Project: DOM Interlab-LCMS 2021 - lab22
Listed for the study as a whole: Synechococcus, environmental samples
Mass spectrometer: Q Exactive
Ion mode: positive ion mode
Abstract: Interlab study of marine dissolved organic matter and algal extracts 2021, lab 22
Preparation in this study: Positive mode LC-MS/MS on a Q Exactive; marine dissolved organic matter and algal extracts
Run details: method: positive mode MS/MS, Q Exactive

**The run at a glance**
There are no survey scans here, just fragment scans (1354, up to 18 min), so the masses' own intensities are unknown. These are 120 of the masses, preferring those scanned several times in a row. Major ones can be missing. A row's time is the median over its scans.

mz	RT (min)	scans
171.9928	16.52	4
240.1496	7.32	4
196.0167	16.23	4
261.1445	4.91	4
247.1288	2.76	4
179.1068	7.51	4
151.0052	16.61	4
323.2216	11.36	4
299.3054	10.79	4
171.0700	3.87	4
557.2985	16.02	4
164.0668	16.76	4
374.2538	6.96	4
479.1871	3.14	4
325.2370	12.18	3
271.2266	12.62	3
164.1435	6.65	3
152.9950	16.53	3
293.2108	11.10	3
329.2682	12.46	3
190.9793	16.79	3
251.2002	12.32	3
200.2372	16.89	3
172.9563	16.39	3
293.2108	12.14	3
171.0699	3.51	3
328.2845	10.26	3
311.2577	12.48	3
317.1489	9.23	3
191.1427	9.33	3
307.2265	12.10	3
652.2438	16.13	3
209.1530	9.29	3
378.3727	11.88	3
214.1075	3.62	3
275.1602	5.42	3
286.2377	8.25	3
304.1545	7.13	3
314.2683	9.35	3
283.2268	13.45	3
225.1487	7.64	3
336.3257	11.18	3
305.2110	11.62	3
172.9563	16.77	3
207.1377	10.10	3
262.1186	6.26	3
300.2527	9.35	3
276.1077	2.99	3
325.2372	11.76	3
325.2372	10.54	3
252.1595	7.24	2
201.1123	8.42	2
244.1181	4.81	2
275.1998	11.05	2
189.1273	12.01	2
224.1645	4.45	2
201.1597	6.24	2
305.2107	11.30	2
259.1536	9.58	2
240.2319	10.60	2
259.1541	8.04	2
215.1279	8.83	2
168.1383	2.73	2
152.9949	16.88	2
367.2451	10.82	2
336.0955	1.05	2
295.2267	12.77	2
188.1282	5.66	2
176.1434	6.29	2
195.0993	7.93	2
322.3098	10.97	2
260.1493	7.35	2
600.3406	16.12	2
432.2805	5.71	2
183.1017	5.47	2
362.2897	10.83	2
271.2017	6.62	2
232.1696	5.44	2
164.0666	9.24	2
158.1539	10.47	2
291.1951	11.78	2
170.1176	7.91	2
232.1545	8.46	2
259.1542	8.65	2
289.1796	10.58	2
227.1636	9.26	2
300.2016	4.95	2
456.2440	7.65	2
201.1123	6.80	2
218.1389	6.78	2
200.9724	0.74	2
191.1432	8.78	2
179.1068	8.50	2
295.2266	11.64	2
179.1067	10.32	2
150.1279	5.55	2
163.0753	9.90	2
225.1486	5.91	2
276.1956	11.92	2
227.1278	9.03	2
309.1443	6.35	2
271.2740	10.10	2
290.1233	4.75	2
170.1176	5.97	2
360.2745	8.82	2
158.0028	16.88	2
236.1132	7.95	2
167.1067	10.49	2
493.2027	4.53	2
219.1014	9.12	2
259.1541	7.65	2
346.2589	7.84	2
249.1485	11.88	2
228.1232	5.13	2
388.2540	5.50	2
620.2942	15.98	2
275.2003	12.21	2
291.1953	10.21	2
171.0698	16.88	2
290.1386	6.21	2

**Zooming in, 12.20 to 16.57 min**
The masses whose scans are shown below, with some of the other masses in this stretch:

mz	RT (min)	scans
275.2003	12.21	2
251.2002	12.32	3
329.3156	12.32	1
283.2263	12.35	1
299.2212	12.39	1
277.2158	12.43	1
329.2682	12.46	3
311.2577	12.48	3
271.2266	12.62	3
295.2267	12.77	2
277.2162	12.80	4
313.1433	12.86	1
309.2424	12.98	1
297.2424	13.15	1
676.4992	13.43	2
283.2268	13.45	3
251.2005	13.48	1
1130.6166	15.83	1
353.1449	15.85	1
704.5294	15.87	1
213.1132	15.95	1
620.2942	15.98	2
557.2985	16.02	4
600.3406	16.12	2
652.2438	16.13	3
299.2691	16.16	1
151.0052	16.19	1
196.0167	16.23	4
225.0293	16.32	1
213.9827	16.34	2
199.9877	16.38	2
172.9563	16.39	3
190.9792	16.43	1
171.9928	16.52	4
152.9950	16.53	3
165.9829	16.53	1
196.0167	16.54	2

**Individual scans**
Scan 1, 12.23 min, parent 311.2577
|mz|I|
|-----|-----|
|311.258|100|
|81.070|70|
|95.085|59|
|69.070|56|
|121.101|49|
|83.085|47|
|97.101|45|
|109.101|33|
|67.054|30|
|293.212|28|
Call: Ion C19H35O3+, likely [M+H-H2O]+ of C19H36O4; structure open. (p = 0.88). Class: Glycerolipids.
Annotated peaks:
m/z 67.054 C5H7+
m/z 69.070 C5H9+
m/z 81.070 C6H9+
m/z 83.085 C6H11+
m/z 95.085 C7H11+
m/z 97.101 C7H13+
m/z 109.101 C8H13+
m/z 121.101 C9H13+
m/z 311.258 C19H35O3+ precursor

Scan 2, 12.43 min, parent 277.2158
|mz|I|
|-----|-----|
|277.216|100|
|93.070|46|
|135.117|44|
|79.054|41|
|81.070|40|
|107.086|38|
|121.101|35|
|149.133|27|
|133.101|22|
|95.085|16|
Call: Ion formula C18H29O2+; adduct and structure open. (p = 1.00).
Annotated peaks:
m/z 79.054 C6H7+
m/z 81.070 C6H9+
m/z 93.070 C7H9+
m/z 95.085 C7H11+
m/z 107.086 C8H11+
m/z 121.101 C9H13+
m/z 133.101 C10H13+
m/z 135.117 C10H15+
m/z 149.133 C11H17+
m/z 277.216 C18H29O2+ precursor

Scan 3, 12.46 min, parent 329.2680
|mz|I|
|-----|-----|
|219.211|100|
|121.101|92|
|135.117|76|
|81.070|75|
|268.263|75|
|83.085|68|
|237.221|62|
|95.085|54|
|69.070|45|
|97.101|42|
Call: This mass peaks at the same time as that of scan 1, and the two masses fit one molecule, C19H36O4, as [M+H-H2O]+ there and [M+H]+ here. That would make the ion C19H37O4+.
Annotated peaks:
m/z 69.070 C5H9+
m/z 81.070 C6H9+
m/z 83.085 C6H11+
m/z 95.085 C7H11+
m/z 97.101 C7H13+
m/z 121.101 C9H13+
m/z 135.117 C10H15+
m/z 219.211 C16H27+
m/z 237.221 C16H29O+ loss of C3H8O3

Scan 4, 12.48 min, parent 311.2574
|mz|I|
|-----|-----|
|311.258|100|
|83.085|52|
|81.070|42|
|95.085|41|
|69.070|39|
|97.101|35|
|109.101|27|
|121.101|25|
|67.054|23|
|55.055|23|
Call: Ion formula C19H35O3+; adduct and structure open. (p = 1.00). Class: Glycerolipids.
Annotated peaks:
m/z 55.055 C4H7+
m/z 67.054 C5H7+
m/z 69.070 C5H9+
m/z 81.070 C6H9+
m/z 83.085 C6H11+
m/z 95.085 C7H11+
m/z 97.101 C7H13+
m/z 109.101 C8H13+
m/z 121.101 C9H13+
m/z 311.258 C19H35O3+ precursor

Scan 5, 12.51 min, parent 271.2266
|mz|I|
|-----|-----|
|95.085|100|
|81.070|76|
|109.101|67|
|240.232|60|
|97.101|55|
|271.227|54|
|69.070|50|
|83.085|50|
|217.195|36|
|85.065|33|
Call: Level 3: related to FA 18:2;O, with -C2H2 (-26.0157 Da). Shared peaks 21, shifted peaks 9. That gives C16H30O3 ([M+H]+). The link is tentative.
Annotated peaks:
m/z 69.070 C5H9+
m/z 81.070 C6H9+
m/z 83.085 C6H11+
m/z 85.065 C5H9O+
m/z 95.085 C7H11+
m/z 97.101 C7H13+
m/z 109.101 C8H13+
m/z 217.195 C16H25+ loss of 3 H2O
m/z 271.227 C16H31O3+ precursor

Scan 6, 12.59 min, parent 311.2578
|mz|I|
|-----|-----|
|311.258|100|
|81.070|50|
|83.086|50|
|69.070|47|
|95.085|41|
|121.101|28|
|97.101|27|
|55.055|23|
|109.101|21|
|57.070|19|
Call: Ion formula C19H35O3+; adduct and structure open. (p = 1.00). Class: Glycerolipids.
Annotated peaks:
m/z 55.055 C4H7+
m/z 57.070 C4H9+
m/z 69.070 C5H9+
m/z 81.070 C6H9+
m/z 83.086 C6H11+
m/z 95.085 C7H11+
m/z 97.101 C7H13+
m/z 109.101 C8H13+
m/z 121.101 C9H13+
m/z 311.258 C19H35O3+ precursor

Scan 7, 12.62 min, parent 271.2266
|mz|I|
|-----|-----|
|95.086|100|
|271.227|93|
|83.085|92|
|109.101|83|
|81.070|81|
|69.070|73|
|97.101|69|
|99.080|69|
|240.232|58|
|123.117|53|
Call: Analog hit: FA 18:2;O | [M+H]+ | delta -26.0157 | -C2H2. 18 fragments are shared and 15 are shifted. Ion C16H31O3+, neutral C16H30O3. Probably C2H2 fewer; the site is not known. Treat the relationship as a lead only.
Annotated peaks:
m/z 69.070 C5H9+
m/z 81.070 C6H9+
m/z 83.085 C6H11+
m/z 95.086 C7H11+
m/z 97.101 C7H13+
m/z 99.080 C6H11O+
m/z 109.101 C8H13+
m/z 123.117 C9H15+
m/z 271.227 C16H31O3+ precursor

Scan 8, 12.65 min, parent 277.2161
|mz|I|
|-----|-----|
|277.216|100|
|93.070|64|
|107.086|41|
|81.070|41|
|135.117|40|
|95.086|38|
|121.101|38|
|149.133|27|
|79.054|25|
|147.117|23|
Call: Ion formula C18H29O2+; adduct and structure open. (p = 1.00).
Annotated peaks:
m/z 79.054 C6H7+
m/z 81.070 C6H9+
m/z 93.070 C7H9+
m/z 95.086 C7H11+
m/z 107.086 C8H11+
m/z 121.101 C9H13+
m/z 135.117 C10H15+
m/z 147.117 C11H15+
m/z 149.133 C11H17+
m/z 277.216 C18H29O2+ precursor

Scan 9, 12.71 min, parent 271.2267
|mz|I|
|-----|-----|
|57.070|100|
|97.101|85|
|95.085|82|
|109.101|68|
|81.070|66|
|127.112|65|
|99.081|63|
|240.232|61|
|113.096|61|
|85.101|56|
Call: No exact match. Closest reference: 9,10-Dihydroxystearic acid, CCCCCCCCC(O)C(O)CCCCCCCC(=O)O ([M+H-H2O]+ 299.2581), shifted by -28.0313 (-C2H4). 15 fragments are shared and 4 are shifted. That gives C16H31O3+. The scaffold is a hypothesis.
Annotated peaks:
m/z 57.070 C4H9+
m/z 81.070 C6H9+
m/z 85.101 C6H13+
m/z 95.085 C7H11+
m/z 97.101 C7H13+
m/z 109.101 C8H13+
m/z 113.096 C7H13O+
m/z 127.112 C8H15O+

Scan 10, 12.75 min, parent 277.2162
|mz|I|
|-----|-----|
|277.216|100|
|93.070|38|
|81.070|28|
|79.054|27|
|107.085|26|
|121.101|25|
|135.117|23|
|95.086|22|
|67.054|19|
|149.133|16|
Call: Ion formula C18H29O2+; adduct and structure open. (p = 1.00).
Annotated peaks:
m/z 67.054 C5H7+
m/z 79.054 C6H7+
m/z 81.070 C6H9+
m/z 93.070 C7H9+
m/z 95.086 C7H11+
m/z 107.085 C8H11+
m/z 121.101 C9H13+
m/z 135.117 C10H15+
m/z 149.133 C11H17+
m/z 277.216 C18H29O2+ precursor

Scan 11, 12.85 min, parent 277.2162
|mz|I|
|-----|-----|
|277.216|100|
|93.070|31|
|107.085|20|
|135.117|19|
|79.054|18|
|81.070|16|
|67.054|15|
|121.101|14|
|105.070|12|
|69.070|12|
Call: Ion formula C18H29O2+; adduct and structure open. (p = 1.00).
Annotated peaks:
m/z 67.054 C5H7+
m/z 69.070 C5H9+
m/z 79.054 C6H7+
m/z 81.070 C6H9+
m/z 93.070 C7H9+
m/z 105.070 C8H9+
m/z 107.085 C8H11+
m/z 121.101 C9H13+
m/z 135.117 C10H15+
m/z 277.216 C18H29O2+ precursor

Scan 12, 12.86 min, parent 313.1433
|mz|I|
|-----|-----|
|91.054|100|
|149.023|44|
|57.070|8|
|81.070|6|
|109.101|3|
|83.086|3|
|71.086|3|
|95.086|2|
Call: Benzyl butyl phthalate, CCCCOC(=O)c1ccccc1C(=O)OCc1ccccc1 or a close isomer (C19H20O4, [M+H]+). (p = 0.93).
Annotated peaks:
m/z 57.070 C4H9+
m/z 81.070 C6H9+
m/z 91.054 C7H7+
m/z 149.023 C8H5O3+

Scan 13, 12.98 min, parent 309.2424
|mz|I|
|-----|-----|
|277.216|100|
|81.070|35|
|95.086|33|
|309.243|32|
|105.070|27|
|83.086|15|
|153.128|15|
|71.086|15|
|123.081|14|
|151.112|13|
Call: Ion formula C19H33O3+; adduct and structure open. (p = 0.99).
Annotated peaks:
m/z 71.086 C5H11+
m/z 81.070 C6H9+
m/z 83.086 C6H11+
m/z 95.086 C7H11+
m/z 105.070 C8H9+
m/z 123.081 C8H11O+
m/z 151.112 C10H15O+
m/z 153.128 C10H17O+
m/z 277.216 C18H29O2+ loss of CH4O
m/z 309.243 C19H33O3+ precursor

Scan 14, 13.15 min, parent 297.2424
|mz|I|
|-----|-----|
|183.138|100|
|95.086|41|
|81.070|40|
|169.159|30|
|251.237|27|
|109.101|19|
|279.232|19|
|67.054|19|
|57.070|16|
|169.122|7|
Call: Ion formula C18H33O3+; adduct and structure open. (p = 1.00).
Annotated peaks:
m/z 57.070 C4H9+
m/z 67.054 C5H7+
m/z 81.070 C6H9+
m/z 95.086 C7H11+
m/z 109.101 C8H13+
m/z 169.122 C10H17O2+
m/z 169.159 C11H21O+
m/z 183.138 C11H19O2+
m/z 251.237 C17H31O+ loss of CH2O2
m/z 279.232 C18H31O2+ loss of H2O

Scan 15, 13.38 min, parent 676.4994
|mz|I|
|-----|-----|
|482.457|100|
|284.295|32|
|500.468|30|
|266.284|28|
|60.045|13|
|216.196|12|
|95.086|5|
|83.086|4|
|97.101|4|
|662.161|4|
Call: Ion C36H70NO10+, likely [M+H]+ of C36H69NO10; structure open. (p = 0.95).
Annotated peaks:
m/z 60.045 C2H6NO+
m/z 83.086 C6H11+
m/z 95.086 C7H11+
m/z 97.101 C7H13+
m/z 216.196 C12H26NO2+
m/z 266.284 C18H36N+
m/z 284.295 C18H38NO+
m/z 482.457 C30H60NO3+
m/z 500.468 C30H62NO4+
Structure candidates for C36H69NO10 [M+H]+, most likely first:
CCCCCCCCCCCCCCCC(O)C(COC1OC(C(=O)O)C(O)C(O)C1O)NC(=O)C(O)CCCCCCCCCC (in silico), p=19%
other, p=81%

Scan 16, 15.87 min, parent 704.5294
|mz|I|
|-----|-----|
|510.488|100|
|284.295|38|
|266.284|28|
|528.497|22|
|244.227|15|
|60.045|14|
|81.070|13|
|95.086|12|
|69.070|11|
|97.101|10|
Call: [M+H]+ of C38H73NO10; a weak lead is Alpha-Galactouronosylceramide II, CCCCCCCCCCCCCCCC(O)C(COC1OC(C(=O)O)C(O)C(O)C1O)NC(=O)C(O)CCCCCCCCCCCC or something close to it. (p = 0.69). Class: Sphingolipids.
Annotated peaks:
m/z 60.045 C2H6NO+
m/z 69.070 C5H9+
m/z 81.070 C6H9+
m/z 95.086 C7H11+
m/z 97.101 C7H13+
m/z 244.227 C14H30NO2+
m/z 266.284 C18H36N+
m/z 284.295 C18H38NO+
m/z 510.488 C32H64NO3+
m/z 528.497 C32H66NO4+

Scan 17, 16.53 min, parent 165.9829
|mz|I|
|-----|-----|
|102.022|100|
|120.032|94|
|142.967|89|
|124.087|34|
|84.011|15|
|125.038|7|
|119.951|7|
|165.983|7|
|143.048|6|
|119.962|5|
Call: Reads as inorganic or metal-containing ion. (p = 0.80)

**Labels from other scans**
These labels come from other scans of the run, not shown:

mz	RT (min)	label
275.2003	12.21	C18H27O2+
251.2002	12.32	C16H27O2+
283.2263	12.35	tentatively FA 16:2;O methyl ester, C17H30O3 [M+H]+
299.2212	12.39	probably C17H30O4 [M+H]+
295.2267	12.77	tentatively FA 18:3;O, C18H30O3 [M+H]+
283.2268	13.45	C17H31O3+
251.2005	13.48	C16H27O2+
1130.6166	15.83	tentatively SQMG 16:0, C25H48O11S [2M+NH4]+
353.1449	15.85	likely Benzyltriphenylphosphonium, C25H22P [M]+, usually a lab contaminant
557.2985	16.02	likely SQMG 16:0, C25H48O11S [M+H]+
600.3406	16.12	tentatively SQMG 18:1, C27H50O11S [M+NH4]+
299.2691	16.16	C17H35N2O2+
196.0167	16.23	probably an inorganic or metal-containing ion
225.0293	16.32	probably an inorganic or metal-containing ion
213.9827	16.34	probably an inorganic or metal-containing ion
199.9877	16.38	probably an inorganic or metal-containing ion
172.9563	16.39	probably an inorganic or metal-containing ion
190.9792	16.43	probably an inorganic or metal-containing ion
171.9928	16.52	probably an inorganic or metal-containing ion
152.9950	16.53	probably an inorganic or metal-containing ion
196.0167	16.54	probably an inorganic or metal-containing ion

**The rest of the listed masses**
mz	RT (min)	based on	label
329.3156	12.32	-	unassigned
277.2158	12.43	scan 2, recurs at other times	C18H29O2+ (perhaps background, or a peak's tail)
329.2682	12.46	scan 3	C19H37O4+
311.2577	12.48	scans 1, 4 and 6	probably C19H36O4 [M+H-H2O]+
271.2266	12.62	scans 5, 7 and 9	probably C16H30O3 [M+H]+
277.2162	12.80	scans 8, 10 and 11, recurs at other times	C18H29O2+ (perhaps background, or a peak's tail)
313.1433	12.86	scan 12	Benzyl butyl phthalate or an isomer, C19H20O4 [M+H]+, usually a lab contaminant
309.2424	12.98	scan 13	C19H33O3+
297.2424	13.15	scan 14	C18H33O3+
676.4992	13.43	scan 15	probably C36H69NO10 [M+H]+
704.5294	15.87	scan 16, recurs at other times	tentatively Alpha-Galactouronosylceramide II or an isomer, C38H73NO10 [M+H]+ (perhaps background, or a peak's tail)
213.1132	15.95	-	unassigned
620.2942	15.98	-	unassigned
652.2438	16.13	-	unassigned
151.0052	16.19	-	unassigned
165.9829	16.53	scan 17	probably an inorganic or metal-containing ion